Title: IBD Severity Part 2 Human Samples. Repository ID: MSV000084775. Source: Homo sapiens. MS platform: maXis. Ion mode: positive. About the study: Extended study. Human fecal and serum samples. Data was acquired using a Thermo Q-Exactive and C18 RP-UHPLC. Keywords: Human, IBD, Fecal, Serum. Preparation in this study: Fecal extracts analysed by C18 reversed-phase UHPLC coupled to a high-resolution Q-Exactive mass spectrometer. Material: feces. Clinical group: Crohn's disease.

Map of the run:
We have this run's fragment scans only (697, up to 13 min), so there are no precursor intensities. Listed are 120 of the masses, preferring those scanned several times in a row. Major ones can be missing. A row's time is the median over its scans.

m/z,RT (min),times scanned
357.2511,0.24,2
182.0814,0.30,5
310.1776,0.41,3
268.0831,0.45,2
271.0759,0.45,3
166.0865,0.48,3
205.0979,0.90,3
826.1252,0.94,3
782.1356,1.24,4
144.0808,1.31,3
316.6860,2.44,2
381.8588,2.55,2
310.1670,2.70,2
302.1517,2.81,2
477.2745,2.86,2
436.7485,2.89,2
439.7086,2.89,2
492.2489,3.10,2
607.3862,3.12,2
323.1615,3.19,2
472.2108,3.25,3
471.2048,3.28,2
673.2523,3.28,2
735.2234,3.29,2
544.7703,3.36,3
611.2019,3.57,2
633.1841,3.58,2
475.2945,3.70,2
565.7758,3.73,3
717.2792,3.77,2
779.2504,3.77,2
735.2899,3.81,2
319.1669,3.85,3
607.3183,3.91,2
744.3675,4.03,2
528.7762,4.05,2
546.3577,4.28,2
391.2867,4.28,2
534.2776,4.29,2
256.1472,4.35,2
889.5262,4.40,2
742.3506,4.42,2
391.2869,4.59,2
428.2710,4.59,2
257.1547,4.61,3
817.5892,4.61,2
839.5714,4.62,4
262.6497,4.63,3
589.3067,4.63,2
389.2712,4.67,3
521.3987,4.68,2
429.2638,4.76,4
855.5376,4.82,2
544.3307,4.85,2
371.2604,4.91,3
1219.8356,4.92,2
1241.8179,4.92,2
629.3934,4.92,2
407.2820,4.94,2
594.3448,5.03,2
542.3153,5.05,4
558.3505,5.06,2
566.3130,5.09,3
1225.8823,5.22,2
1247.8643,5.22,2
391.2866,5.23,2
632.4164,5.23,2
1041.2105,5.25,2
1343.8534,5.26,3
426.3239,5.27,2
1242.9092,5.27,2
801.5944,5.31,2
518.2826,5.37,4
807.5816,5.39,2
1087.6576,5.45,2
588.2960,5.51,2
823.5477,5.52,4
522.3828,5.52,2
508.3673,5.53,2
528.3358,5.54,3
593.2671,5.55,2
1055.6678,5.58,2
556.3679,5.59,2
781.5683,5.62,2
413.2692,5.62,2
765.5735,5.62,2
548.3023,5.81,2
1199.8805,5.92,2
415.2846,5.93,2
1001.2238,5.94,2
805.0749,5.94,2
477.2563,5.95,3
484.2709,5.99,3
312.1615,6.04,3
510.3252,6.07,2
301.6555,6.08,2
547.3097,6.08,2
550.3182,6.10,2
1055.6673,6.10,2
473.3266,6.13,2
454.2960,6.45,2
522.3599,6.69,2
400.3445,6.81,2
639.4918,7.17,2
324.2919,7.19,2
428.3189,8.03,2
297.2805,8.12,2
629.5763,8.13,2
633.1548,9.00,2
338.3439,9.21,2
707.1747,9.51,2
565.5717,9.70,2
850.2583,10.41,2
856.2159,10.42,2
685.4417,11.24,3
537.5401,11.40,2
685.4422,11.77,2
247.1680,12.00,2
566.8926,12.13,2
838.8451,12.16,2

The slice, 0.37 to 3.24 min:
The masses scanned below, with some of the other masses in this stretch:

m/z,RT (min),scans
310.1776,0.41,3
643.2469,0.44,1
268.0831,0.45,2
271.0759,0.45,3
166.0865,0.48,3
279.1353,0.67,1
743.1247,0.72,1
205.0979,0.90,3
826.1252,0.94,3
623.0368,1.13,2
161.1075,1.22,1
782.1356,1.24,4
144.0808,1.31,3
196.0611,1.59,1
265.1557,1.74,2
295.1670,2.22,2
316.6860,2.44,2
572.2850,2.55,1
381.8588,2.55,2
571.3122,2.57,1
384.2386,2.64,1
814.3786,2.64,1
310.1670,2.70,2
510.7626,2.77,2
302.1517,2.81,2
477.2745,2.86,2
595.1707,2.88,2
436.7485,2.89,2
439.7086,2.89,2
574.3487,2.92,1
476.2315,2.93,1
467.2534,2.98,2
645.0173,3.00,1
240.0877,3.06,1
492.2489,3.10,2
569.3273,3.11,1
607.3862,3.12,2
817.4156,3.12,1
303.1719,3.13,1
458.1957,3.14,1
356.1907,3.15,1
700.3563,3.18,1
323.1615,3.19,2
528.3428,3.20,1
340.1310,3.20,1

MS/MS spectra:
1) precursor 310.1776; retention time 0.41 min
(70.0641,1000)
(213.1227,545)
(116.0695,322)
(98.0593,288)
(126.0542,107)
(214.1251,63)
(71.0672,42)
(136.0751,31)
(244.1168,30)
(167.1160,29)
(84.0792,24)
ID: [M+H]+ of C15H23N3O4; probably Pro-Pro-Pro, O=C(O)C1CCCN1C(=O)C1CCCN1C(=O)C1CCCN1 or a near isomer. Class: Polypeptides.
Assigned peaks:
- m/z 70.0641 C4H8N+
- m/z 98.0593 C5H8NO+
- m/z 116.0695 C5H10NO2+ (C10H14N2O2 lost)
- m/z 126.0542 C6H8NO2+ (C9H16N2O2 lost)
- m/z 213.1227 C10H17N2O3+ (C5H7NO lost)

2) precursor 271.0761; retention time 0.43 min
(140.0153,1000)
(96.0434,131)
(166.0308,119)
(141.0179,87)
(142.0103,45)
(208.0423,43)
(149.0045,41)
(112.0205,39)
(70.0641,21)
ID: Likely 3-(Cystein-S-yl)paracetamol, CC(=O)Nc1ccc(O)c(SCC(N)C(=O)O)c1 (C11H14N2O4S, [M+H]+). Class: Carboxylic acids and derivatives.
Possible structures for C11H14N2O4S [M+H]+ (probability):
- 3-(Cystein-S-yl)paracetamol, CC(=O)Nc1ccc(O)c(SCC(N)C(=O)O)c1, p=0.75
- other, p=0.25
Assigned peaks:
- m/z 96.0434 C5H6NO+ (C6H9NO3S lost)
- m/z 140.0153 C6H6NOS+ (C5H9NO3 lost)
- m/z 149.0045 C8H5OS+ (C3H10N2O3 lost)
- m/z 166.0308 C8H8NOS+ (C3H7NO3 lost)
- m/z 208.0423 C10H10NO2S+ (CH5NO2 lost)

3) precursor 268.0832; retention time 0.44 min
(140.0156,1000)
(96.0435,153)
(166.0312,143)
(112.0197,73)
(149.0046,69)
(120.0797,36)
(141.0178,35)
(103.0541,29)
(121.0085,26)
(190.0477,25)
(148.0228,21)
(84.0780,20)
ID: Best ion formula, uncertain: C12H14NO6+. Another ion of the same compound would help confirm this. Some main peaks are unassigned, so the spectrum may be mixed.

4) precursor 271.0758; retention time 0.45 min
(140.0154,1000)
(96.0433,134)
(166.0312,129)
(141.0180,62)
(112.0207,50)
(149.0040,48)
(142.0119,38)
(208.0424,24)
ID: Likely 3-(Cystein-S-yl)paracetamol, CC(=O)Nc1ccc(O)c(SCC(N)C(=O)O)c1 (C11H14N2O4S, [M+H]+). Class: Carboxylic acids and derivatives.
Possible structures for C11H14N2O4S [M+H]+ (probability):
- 3-(Cystein-S-yl)paracetamol, CC(=O)Nc1ccc(O)c(SCC(N)C(=O)O)c1, p=0.75
- other, p=0.25
Assigned peaks:
- m/z 96.0433 C5H6NO+ (C6H9NO3S lost)
- m/z 112.0207 C5H6NS+ (C6H9NO4 lost)
- m/z 140.0154 C6H6NOS+ (C5H9NO3 lost)
- m/z 149.0040 C8H5OS+ (C3H10N2O3 lost)
- m/z 166.0312 C8H8NOS+ (C3H7NO3 lost)

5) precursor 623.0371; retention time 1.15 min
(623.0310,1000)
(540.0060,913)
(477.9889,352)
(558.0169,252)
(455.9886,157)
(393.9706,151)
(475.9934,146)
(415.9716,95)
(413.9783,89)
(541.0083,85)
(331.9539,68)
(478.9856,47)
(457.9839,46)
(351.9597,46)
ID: Reads as inorganic or metal-containing ion. This scan alone may not settle the call.

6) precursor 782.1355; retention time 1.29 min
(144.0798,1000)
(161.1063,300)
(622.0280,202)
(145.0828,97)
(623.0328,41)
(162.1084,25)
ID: Low-mass fragments fit 161.1063 C10H13N2+, 144.0798 C10H10N+. No formula scored well. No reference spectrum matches.

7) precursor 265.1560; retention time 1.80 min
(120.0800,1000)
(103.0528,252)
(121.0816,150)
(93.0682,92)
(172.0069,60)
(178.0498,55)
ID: [M+H]+ of C14H20N2O3; probably Phenylalanylvaline, CC(C)C(NC(=O)C(N)Cc1ccccc1)C(=O)O or a near isomer. Class: Carboxylic acids and derivatives.
Assigned peaks:
- m/z 93.0682 C7H9+ (C7H12N2O3 lost)
- m/z 103.0528 C8H7+ (C6H14N2O3 lost)
- m/z 120.0800 C8H10N+ (C6H11NO3 lost)
- m/z 178.0498 C9H8NO3+ (C5H13N lost)

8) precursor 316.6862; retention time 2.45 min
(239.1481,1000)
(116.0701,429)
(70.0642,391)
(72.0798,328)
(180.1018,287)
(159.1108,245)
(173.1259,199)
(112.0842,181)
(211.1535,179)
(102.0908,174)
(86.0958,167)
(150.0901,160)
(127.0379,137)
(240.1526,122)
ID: Low-mass fragments fit 116.0701 C5H10NO2+, 86.0958 C5H12N+, 72.0798 C4H10N+, 70.0642 C4H8N+. No formula scored well. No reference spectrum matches.

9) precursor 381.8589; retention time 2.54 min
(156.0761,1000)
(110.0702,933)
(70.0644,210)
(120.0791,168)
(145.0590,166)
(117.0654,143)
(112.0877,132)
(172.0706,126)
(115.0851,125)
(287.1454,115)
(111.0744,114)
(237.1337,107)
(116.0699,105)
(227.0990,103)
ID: Low-mass fragments fit 145.0590 C5H9N2O3+, 116.0699 C5H10NO2+, 115.0851 C5H11N2O+, 70.0644 C4H8N+. No formula scored well. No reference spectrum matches.

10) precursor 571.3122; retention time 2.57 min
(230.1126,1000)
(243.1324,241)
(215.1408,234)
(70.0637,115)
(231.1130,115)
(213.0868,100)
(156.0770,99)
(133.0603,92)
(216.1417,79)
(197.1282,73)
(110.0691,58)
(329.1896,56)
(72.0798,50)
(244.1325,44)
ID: Ion C25H43N6O9+, likely [M+H]+ of C25H42N6O9; structure open. Class: Polypeptides.
Possible structures for C25H42N6O9 [M+H]+ (probability):
- CCC(C)C(NC(=O)C(N)CCC(=O)O)C(=O)NC(C(=O)N1CCCC1C(=O)NC(CC(N)=O)C(=O)O)C(C)C, p=0.49
- other, p=0.51
Assigned peaks:
- m/z 70.0637 C4H8N+
- m/z 72.0798 C4H10N+
- m/z 133.0603 C4H9N2O3+
- m/z 197.1282 C10H17N2O2+
- m/z 215.1408 C15H19O+
- m/z 230.1126 C9H16N3O4+
- m/z 244.1325 C15H18NO2+

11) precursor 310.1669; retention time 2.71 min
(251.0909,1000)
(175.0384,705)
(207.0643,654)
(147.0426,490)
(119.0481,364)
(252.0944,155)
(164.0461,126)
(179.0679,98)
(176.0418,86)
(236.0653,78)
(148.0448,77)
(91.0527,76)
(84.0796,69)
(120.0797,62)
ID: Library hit: Sinapine; C16H24NO5; [M]+; COc1cc(C=CC(=O)OCC[N+](C)(C)C)cc(OC)c1O. Belongs to Phenylpropanoids and polyketides / Cinnamic acids and derivatives.
Assigned peaks:
- m/z 119.0481 C8H7O+ (C8H17NO4 lost)
- m/z 147.0426 C9H7O2+ coumaroyl acylium
- m/z 164.0461 C9H8O3+•
- m/z 179.0679 C10H11O3+ (*C=Cc1cc(OC)c(O)c(OC)c1)
- m/z 207.0643 C11H11O4+ (*C(=O)C=Cc1cc(OC)c(O)c(OC)c1)
- m/z 251.0909 C13H15O5+ (*CCOC(=O)C=Cc1cc(OC)c(O)c(OC)c1)

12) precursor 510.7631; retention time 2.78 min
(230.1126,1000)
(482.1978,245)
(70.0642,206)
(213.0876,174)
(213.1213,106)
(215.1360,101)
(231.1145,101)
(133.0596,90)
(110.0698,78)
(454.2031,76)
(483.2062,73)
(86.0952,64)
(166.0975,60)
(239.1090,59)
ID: Low-mass fragments fit 86.0952 C5H12N+, 70.0642 C4H8N+. No formula scored well. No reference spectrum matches.

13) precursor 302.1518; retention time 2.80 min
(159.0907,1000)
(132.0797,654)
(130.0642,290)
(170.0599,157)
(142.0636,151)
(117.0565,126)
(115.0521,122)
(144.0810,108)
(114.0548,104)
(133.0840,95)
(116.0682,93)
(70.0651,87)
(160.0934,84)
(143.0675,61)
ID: [M+H]+ of C16H19N3O3; probably trp-pro, NC(Cc1c[nH]c2ccccc12)C(=O)N1CCCC1C(=O)O or a near isomer. Class: Carboxylic acids and derivatives.
Assigned peaks:
- m/z 70.0651 C4H8N+
- m/z 114.0548 C5H8NO2+ (C11H12N2O lost)
- m/z 117.0565 C8H7N+•
- m/z 130.0642 C9H8N+ (C7H12N2O3 lost)
- m/z 132.0797 C9H10N+ (C7H10N2O3 lost)
- m/z 142.0636 C10H8N+ (C6H12N2O3 lost)
- m/z 159.0907 C10H11N2+ (C6H9NO3 lost)
- m/z 170.0599 C11H8NO+ (C5H12N2O2 lost)

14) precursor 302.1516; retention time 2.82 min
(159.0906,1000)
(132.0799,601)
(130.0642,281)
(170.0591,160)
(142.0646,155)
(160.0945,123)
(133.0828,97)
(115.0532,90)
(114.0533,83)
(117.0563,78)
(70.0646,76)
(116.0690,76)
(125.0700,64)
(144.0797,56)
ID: [M+H]+ of C16H19N3O3; probably trp-pro, NC(Cc1c[nH]c2ccccc12)C(=O)N1CCCC1C(=O)O or a near isomer. Class: Carboxylic acids and derivatives.
Assigned peaks:
- m/z 70.0646 C4H8N+
- m/z 114.0533 C5H8NO2+ (C11H12N2O lost)
- m/z 115.0532 C9H7+ (C7H13N3O3 lost)
- m/z 116.0690 C5H10NO2+ (C11H10N2O lost)
- m/z 125.0700 C6H9N2O+ (C10H11NO2 lost)
- m/z 130.0642 C9H8N+ (C7H12N2O3 lost)
- m/z 132.0799 C9H10N+ (C7H10N2O3 lost)
- m/z 142.0646 C10H8N+ (C6H12N2O3 lost)
- m/z 144.0797 C10H10N+ (C6H10N2O3 lost)
- m/z 159.0906 C10H11N2+ (C6H9NO3 lost)
- m/z 170.0591 C11H8NO+ (C5H12N2O2 lost)

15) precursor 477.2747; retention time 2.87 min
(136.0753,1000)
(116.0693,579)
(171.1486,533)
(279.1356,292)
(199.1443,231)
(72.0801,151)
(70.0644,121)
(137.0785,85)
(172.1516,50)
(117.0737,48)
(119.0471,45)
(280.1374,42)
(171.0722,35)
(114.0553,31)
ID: Ion C24H37N4O6+, likely [M+H]+ of C24H36N4O6; structure open.
Possible structures for C24H36N4O6 [M+H]+ (probability):
- CC(C)C(N)C(=O)NC(C(=O)NC(Cc1ccc(O)cc1)C(=O)N1CCCC1C(=O)O)C(C)C (in silico), p=0.22
- other, p=0.78
Assigned peaks:
- m/z 70.0644 C4H8N+
- m/z 72.0801 C4H10N+
- m/z 116.0693 C5H10NO2+
- m/z 136.0753 C8H10NO+
- m/z 171.1486 C9H19N2O+

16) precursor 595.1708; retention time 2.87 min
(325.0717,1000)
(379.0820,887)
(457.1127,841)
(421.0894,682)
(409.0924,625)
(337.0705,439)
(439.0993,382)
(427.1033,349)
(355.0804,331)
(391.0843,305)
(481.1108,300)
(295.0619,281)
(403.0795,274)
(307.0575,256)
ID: The ion is C27H31O15+.
Assigned peaks:
- m/z 295.0619 C10H15O10+
- m/z 307.0575 C18H11O5+
- m/z 337.0705 C19H13O6+
- m/z 355.0804 C19H15O7+
- m/z 379.0820 C14H19O12+
- m/z 391.0843 C15H19O12+
- m/z 409.0924 C15H21O13+ (C12H10O2 lost)
- m/z 427.1033 C15H23O14+ (C12H8O lost)
- m/z 481.1108 C25H21O10+

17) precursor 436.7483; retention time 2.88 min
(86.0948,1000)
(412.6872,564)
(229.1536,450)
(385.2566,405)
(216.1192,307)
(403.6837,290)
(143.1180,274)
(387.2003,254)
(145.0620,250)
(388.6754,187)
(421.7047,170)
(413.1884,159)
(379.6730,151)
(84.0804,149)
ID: Low-mass fragments fit 143.1180 C7H15N2O+, 86.0948 C5H12N+, 84.0804 C5H10N+. No formula scored well. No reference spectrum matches.

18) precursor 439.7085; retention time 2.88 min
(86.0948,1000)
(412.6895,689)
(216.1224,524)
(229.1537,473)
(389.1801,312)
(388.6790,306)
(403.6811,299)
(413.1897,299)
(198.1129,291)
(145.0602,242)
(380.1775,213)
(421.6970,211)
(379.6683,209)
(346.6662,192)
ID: Mass differences fit 2 H2O to 403.6811. Low-mass fragments fit 86.0948 C5H12N+. No formula scored well. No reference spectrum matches.

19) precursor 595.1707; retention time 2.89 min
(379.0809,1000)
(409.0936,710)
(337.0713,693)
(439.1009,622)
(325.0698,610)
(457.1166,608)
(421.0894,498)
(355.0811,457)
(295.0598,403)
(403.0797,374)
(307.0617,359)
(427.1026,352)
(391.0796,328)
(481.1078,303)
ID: C27H30O15, seen as [M+H]+. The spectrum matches Vicenin 2, c1cc(O)ccc1-c1cc(=O)c2c(O)c(C3OC(CO)C(O)C(O)C3O)c(O)c(C3OC(CO)C(O)C(O)C3O)c2o1 (MSI level 2). Ambiguous: 5,7-dihydroxy-3-(4-hydroxyphenyl)-6,8-bis[3,4,5-trihydroxy-6-(hydroxymethyl)oxan-2-yl]chromen-4-one (O=c1c(-c2ccc(O)cc2)coc2c(C3OC(CO)C(O)C(O)C3O)c(O)c(C3OC(CO)C(O)C(O)C3O)c(O)c12) fits too.
Assigned peaks:
- m/z 295.0598 C17H11O5+
- m/z 307.0617 C11H15O10+
- m/z 325.0698 C18H13O6+
- m/z 355.0811 C19H15O7+
- m/z 409.0936 C15H21O13+ (C12H10O2 lost)
- m/z 427.1026 C15H23O14+ (C12H8O lost)
- m/z 457.1166 C16H25O15+ (C11H6 lost)

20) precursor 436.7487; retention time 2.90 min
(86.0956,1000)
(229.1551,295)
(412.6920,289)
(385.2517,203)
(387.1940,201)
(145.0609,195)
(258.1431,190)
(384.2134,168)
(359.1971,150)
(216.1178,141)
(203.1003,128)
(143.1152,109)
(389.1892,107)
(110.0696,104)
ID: Low-mass fragments fit 86.0956 C5H12N+. No formula scored well. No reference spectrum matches.

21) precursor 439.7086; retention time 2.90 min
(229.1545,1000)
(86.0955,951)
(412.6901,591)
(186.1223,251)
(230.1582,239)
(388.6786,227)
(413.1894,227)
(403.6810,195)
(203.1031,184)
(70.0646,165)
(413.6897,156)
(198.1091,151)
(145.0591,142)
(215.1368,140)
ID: Mass differences fit HCN to 412.6901, 2 H2O to 403.6810. Low-mass fragments fit 145.0591 C5H9N2O3+, 86.0955 C5H12N+, 70.0646 C4H8N+. No formula scored well. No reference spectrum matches.

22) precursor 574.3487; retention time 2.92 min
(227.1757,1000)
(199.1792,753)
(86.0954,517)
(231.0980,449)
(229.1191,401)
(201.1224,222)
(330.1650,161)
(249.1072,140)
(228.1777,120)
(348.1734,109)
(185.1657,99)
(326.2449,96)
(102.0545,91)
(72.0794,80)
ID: Ion C26H48N5O9+, likely [M+H]+ of C26H47N5O9; structure open.
Assigned peaks:
- m/z 72.0794 C4H10N+
- m/z 86.0954 C5H12N+
- m/z 102.0545 C4H8NO2+
- m/z 199.1792 C11H23N2O+
- m/z 201.1224 C9H17N2O3+
- m/z 231.0980 C12H13N3O2+•
- m/z 249.1072 C9H17N2O6+
- m/z 330.1650 C14H24N3O6+
- m/z 348.1734 C14H26N3O7+

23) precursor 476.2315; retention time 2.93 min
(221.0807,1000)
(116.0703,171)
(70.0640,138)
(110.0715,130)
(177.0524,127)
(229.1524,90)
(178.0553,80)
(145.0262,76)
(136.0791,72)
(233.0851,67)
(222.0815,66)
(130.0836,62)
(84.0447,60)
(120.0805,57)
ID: The ion is C25H34NO8+.
Assigned peaks:
- m/z 70.0640 C4H8N+
- m/z 84.0447 C4H6NO+
- m/z 116.0703 C5H10NO2+
- m/z 120.0805 C8H10N+
- m/z 177.0524 C10H9O3+
- m/z 221.0807 C12H13O4+

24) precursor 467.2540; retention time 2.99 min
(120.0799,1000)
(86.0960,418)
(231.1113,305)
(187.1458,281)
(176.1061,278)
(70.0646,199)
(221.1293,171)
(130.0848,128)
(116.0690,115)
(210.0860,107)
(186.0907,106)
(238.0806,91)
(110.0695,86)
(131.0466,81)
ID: Best ion formula, uncertain: C22H35N4O7+.
Assigned peaks:
- m/z 70.0646 C4H8N+
- m/z 86.0960 C5H12N+
- m/z 110.0695 C5H8N3+
- m/z 116.0690 C5H10NO2+
- m/z 120.0799 C8H10N+
- m/z 130.0848 C6H12NO2+
- m/z 176.1061 C11H14NO+
- m/z 186.0907 C12H12NO+
- m/z 187.1458 C14H19+
- m/z 210.0860 C9H12N3O3+
- m/z 231.1113 C13H15N2O2+
- m/z 238.0806 C10H12N3O4+

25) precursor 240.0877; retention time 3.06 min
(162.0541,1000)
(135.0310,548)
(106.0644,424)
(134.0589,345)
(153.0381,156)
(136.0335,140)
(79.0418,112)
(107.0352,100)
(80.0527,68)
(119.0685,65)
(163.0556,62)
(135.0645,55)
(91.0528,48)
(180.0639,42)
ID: Ion C11H14NO5+, likely [M+H]+ of C11H13NO5; structure open. Class: Carboxylic acids and derivatives.
Assigned peaks:
- m/z 79.0418 C5H5N+•
- m/z 91.0528 C7H7+ (C4H7NO5 lost)
- m/z 106.0644 C7H8N+ (C4H6O5 lost)
- m/z 107.0352 C6H5NO+•
- m/z 119.0685 C5H11O3+ (C6H3NO2 lost)
- m/z 134.0589 C8H8NO+ (C3H6O4 lost)
- m/z 135.0310 C7H5NO2+•
- m/z 162.0541 C9H8NO2+ (C2H6O3 lost)
- m/z 180.0639 C9H10NO3+ (C2H4O2 lost)

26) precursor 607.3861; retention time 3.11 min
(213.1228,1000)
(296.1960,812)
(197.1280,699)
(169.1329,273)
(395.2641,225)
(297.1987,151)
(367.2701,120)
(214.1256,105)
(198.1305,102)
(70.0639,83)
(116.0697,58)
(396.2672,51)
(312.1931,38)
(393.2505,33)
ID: [M+H]+ of C30H50N6O7; a weak lead is CC(C)C(NC(=O)C1CCCN1)C(=O)NC(C(=O)NC(C(=O)N1CCCC1C(=O)N1CCCC1C(=O)O)C(C)C)C(C)C or something close to it. Class: Polypeptides.
Assigned peaks:
- m/z 70.0639 C4H8N+
- m/z 116.0697 C5H10NO2+
- m/z 169.1329 C9H17N2O+
- m/z 197.1280 C10H17N2O2+
- m/z 213.1228 C10H17N2O3+
- m/z 296.1960 C15H26N3O3+

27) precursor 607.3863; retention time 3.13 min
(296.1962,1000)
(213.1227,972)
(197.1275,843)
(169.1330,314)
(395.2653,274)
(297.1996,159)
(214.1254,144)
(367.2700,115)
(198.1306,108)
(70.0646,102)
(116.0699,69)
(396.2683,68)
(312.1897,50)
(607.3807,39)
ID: [M+H]+ of C30H50N6O7; a weak lead is CC(C)C(NC(=O)C1CCCN1)C(=O)NC(C(=O)NC(C(=O)N1CCCC1C(=O)N1CCCC1C(=O)O)C(C)C)C(C)C or something close to it. Class: Polypeptides.
Assigned peaks:
- m/z 70.0646 C4H8N+
- m/z 116.0699 C5H10NO2+
- m/z 169.1330 C9H17N2O+
- m/z 197.1275 C10H17N2O2+
- m/z 213.1227 C10H17N2O3+
- m/z 312.1897 C15H26N3O4+
- m/z 607.3807 C30H51N6O7+ precursor

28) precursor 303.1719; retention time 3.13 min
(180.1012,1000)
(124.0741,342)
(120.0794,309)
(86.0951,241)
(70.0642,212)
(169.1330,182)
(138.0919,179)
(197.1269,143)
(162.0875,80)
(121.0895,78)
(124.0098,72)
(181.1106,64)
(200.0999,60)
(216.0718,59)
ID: Best ion formula, uncertain: C17H23N2O3+.
Assigned peaks:
- m/z 70.0642 C4H8N+
- m/z 86.0951 C5H12N+
- m/z 120.0794 C8H10N+ (C9H13NO3 lost)
- m/z 124.0741 C7H10NO+ (C10H13NO2 lost)
- m/z 169.1330 C9H17N2O+ (C8H6O2 lost)
- m/z 180.1012 C10H14NO2+ (C7H9NO lost)
- m/z 197.1269 C10H17N2O2+ (C7H6O lost)

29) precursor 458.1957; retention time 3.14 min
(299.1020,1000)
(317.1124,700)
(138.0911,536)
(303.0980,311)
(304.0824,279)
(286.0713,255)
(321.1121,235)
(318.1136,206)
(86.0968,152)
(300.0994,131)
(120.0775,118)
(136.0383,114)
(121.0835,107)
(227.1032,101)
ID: Best ion formula, uncertain: C23H28N3O7+.
Assigned peaks:
- m/z 86.0968 C5H12N+
- m/z 136.0383 C7H6NO2+
- m/z 138.0911 C8H12NO+
- m/z 227.1032 C13H13N3O+•
- m/z 299.1020 C16H15N2O4+ (C7H13NO3 lost)
- m/z 300.0994 C20H14NO2+
- m/z 303.0980 C20H15O3+
- m/z 317.1124 C16H17N2O5+ (C7H11NO2 lost)
- m/z 321.1121 C20H17O4+ (C3H11N3O3 lost)

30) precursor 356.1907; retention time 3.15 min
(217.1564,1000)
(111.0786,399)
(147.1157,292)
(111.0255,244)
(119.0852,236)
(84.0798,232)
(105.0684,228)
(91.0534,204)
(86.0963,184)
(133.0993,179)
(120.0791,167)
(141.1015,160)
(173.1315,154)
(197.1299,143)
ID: Candidate ion formulas, none certain: C18H30NO4S+ 0.68. The first would be C18H29NO4S as [M+H]+. Assuming C18H30NO4S+: assigned ions: 217.1564 C15H21O+, 197.1299 C15H17+, 173.1315 C13H17+, 147.1157 C11H15+, 133.0993 C10H13+, 120.0791 C8H10N+, 119.0852 C9H11+, 111.0786 C7H11O+, 111.0255 C6H7S+, 105.0684 C8H9+, 91.0534 C7H7+, 86.0963 C5H12N+, 84.0798 C5H10N+. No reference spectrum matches.

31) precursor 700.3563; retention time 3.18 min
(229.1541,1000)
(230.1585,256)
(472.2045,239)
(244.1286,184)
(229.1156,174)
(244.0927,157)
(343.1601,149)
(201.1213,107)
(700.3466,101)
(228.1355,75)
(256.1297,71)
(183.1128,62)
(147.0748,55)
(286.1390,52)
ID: Best ion formula, uncertain: C30H50N7O12+.
Assigned peaks:
- m/z 147.0748 C5H11N2O3+
- m/z 183.1128 C9H15N2O2+
- m/z 201.1213 C9H17N2O3+
- m/z 229.1156 C10H17N2O4+
- m/z 229.1541 C11H21N2O3+
- m/z 343.1601 C14H23N4O6+
- m/z 700.3466 C30H50N7O12+ precursor

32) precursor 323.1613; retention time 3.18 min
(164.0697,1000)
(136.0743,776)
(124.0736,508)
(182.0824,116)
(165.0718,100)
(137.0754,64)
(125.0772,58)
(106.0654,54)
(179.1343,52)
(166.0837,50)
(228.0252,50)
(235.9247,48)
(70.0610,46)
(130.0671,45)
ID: The ion is C16H23N2O5+. This scan alone may not settle the call.
Assigned peaks:
- m/z 106.0654 C7H8N+
- m/z 136.0743 C8H10NO+ (C8H13NO4 lost)
- m/z 164.0697 C9H10NO2+ (C7H13NO3 lost)

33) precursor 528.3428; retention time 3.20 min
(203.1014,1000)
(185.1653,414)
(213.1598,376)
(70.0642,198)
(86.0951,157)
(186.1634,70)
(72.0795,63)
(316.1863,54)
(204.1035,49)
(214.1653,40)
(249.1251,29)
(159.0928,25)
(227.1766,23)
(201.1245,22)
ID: Ion C25H46N5O7+, likely [M+H]+ of C25H45N5O7; structure open. Class: Polypeptides.
Possible structures for C25H45N5O7 [M+H]+ (probability):
- CC(C)CC(NC(=O)C(N)C(C)C)C(=O)NC(CC(C)C)C(=O)N1CCCC1C(=O)NC(CO)C(=O)O, p=0.11
- other, p=0.89
Assigned peaks:
- m/z 70.0642 C4H8N+
- m/z 72.0795 C4H10N+
- m/z 86.0951 C5H12N+
- m/z 203.1014 C8H15N2O4+
- m/z 213.1598 C11H21N2O2+

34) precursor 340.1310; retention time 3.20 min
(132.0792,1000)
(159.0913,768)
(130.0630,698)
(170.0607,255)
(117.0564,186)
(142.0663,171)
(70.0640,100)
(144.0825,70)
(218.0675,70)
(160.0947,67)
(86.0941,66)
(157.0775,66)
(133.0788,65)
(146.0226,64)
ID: Ion C18H18N3O4+, likely [M+H]+ of C18H17N3O4; structure open.
Possible structures for C18H17N3O4 [M+H]+ (probability):
- NC(Cc1c[nH]c2ccccc12)C(=O)Nc1ccc(O)c(C(=O)O)c1 (in silico), p=0.22
- other, p=0.78
Assigned peaks:
- m/z 70.0640 C4H8N+
- m/z 117.0564 C8H7N+•
- m/z 132.0792 C9H10N+
- m/z 159.0913 C10H11N2+ (C8H7NO4 lost)

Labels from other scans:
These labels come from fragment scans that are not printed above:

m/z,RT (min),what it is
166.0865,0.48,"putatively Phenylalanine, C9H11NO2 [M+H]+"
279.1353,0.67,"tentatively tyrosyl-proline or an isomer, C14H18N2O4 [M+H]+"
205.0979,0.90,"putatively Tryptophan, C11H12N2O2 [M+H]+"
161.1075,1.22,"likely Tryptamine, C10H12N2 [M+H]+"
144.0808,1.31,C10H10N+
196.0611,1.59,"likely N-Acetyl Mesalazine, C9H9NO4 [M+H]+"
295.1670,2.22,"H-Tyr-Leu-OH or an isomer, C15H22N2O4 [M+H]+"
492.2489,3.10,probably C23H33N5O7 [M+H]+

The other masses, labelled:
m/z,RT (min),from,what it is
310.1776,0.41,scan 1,"likely Pro-Pro-Pro or an isomer, C15H23N3O4 [M+H]+"
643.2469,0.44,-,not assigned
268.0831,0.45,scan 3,tentatively C12H14NO6+ (the spectrum may be mixed)
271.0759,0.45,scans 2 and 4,"likely 3-(Cystein-S-yl)paracetamol, C11H14N2O4S [M+H]+"
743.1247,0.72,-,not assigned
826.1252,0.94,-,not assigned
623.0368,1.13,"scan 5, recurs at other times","probably an inorganic or metal-containing ion (perhaps background, or a peak's tail)"
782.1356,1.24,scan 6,not assigned
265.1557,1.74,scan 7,"likely Phenylalanylvaline or an isomer, C14H20N2O3 [M+H]+"
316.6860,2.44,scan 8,not assigned
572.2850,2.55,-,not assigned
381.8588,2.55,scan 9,not assigned
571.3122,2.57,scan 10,probably C25H42N6O9 [M+H]+
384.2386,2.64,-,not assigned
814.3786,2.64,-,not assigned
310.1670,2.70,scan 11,"putatively Sinapine, C16H24NO5 [M]+"
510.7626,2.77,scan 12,not assigned
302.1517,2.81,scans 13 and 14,"likely trp-pro or an isomer, C16H19N3O3 [M+H]+"
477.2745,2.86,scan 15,probably C24H36N4O6 [M+H]+
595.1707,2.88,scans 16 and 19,"putatively Vicenin 2 or an isomer, C27H30O15 [M+H]+"
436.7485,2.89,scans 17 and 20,not assigned
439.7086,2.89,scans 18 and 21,not assigned
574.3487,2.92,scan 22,probably C26H47N5O9 [M+H]+
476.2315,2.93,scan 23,C25H34NO8+
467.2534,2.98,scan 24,tentatively C22H35N4O7+
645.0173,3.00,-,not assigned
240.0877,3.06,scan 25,probably C11H13NO5 [M+H]+
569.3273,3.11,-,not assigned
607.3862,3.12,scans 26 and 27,"tentatively CC(C)C(NC(=O)C1CCCN1)C(=O)NC(C(=O)NC(C(=O)N1CCCC1C(=O)N1CCCC1C(=O)O)C(C)C)C(C)C or an isomer, C30H50N6O7 [M+H]+"
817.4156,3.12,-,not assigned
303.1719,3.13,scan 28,tentatively C17H23N2O3+
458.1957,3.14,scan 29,tentatively C23H28N3O7+
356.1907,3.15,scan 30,not assigned
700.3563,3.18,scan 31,tentatively C30H50N7O12+
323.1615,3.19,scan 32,probably C16H23N2O5+
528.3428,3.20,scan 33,probably C25H45N5O7 [M+H]+
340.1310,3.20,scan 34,probably C18H17N3O4 [M+H]+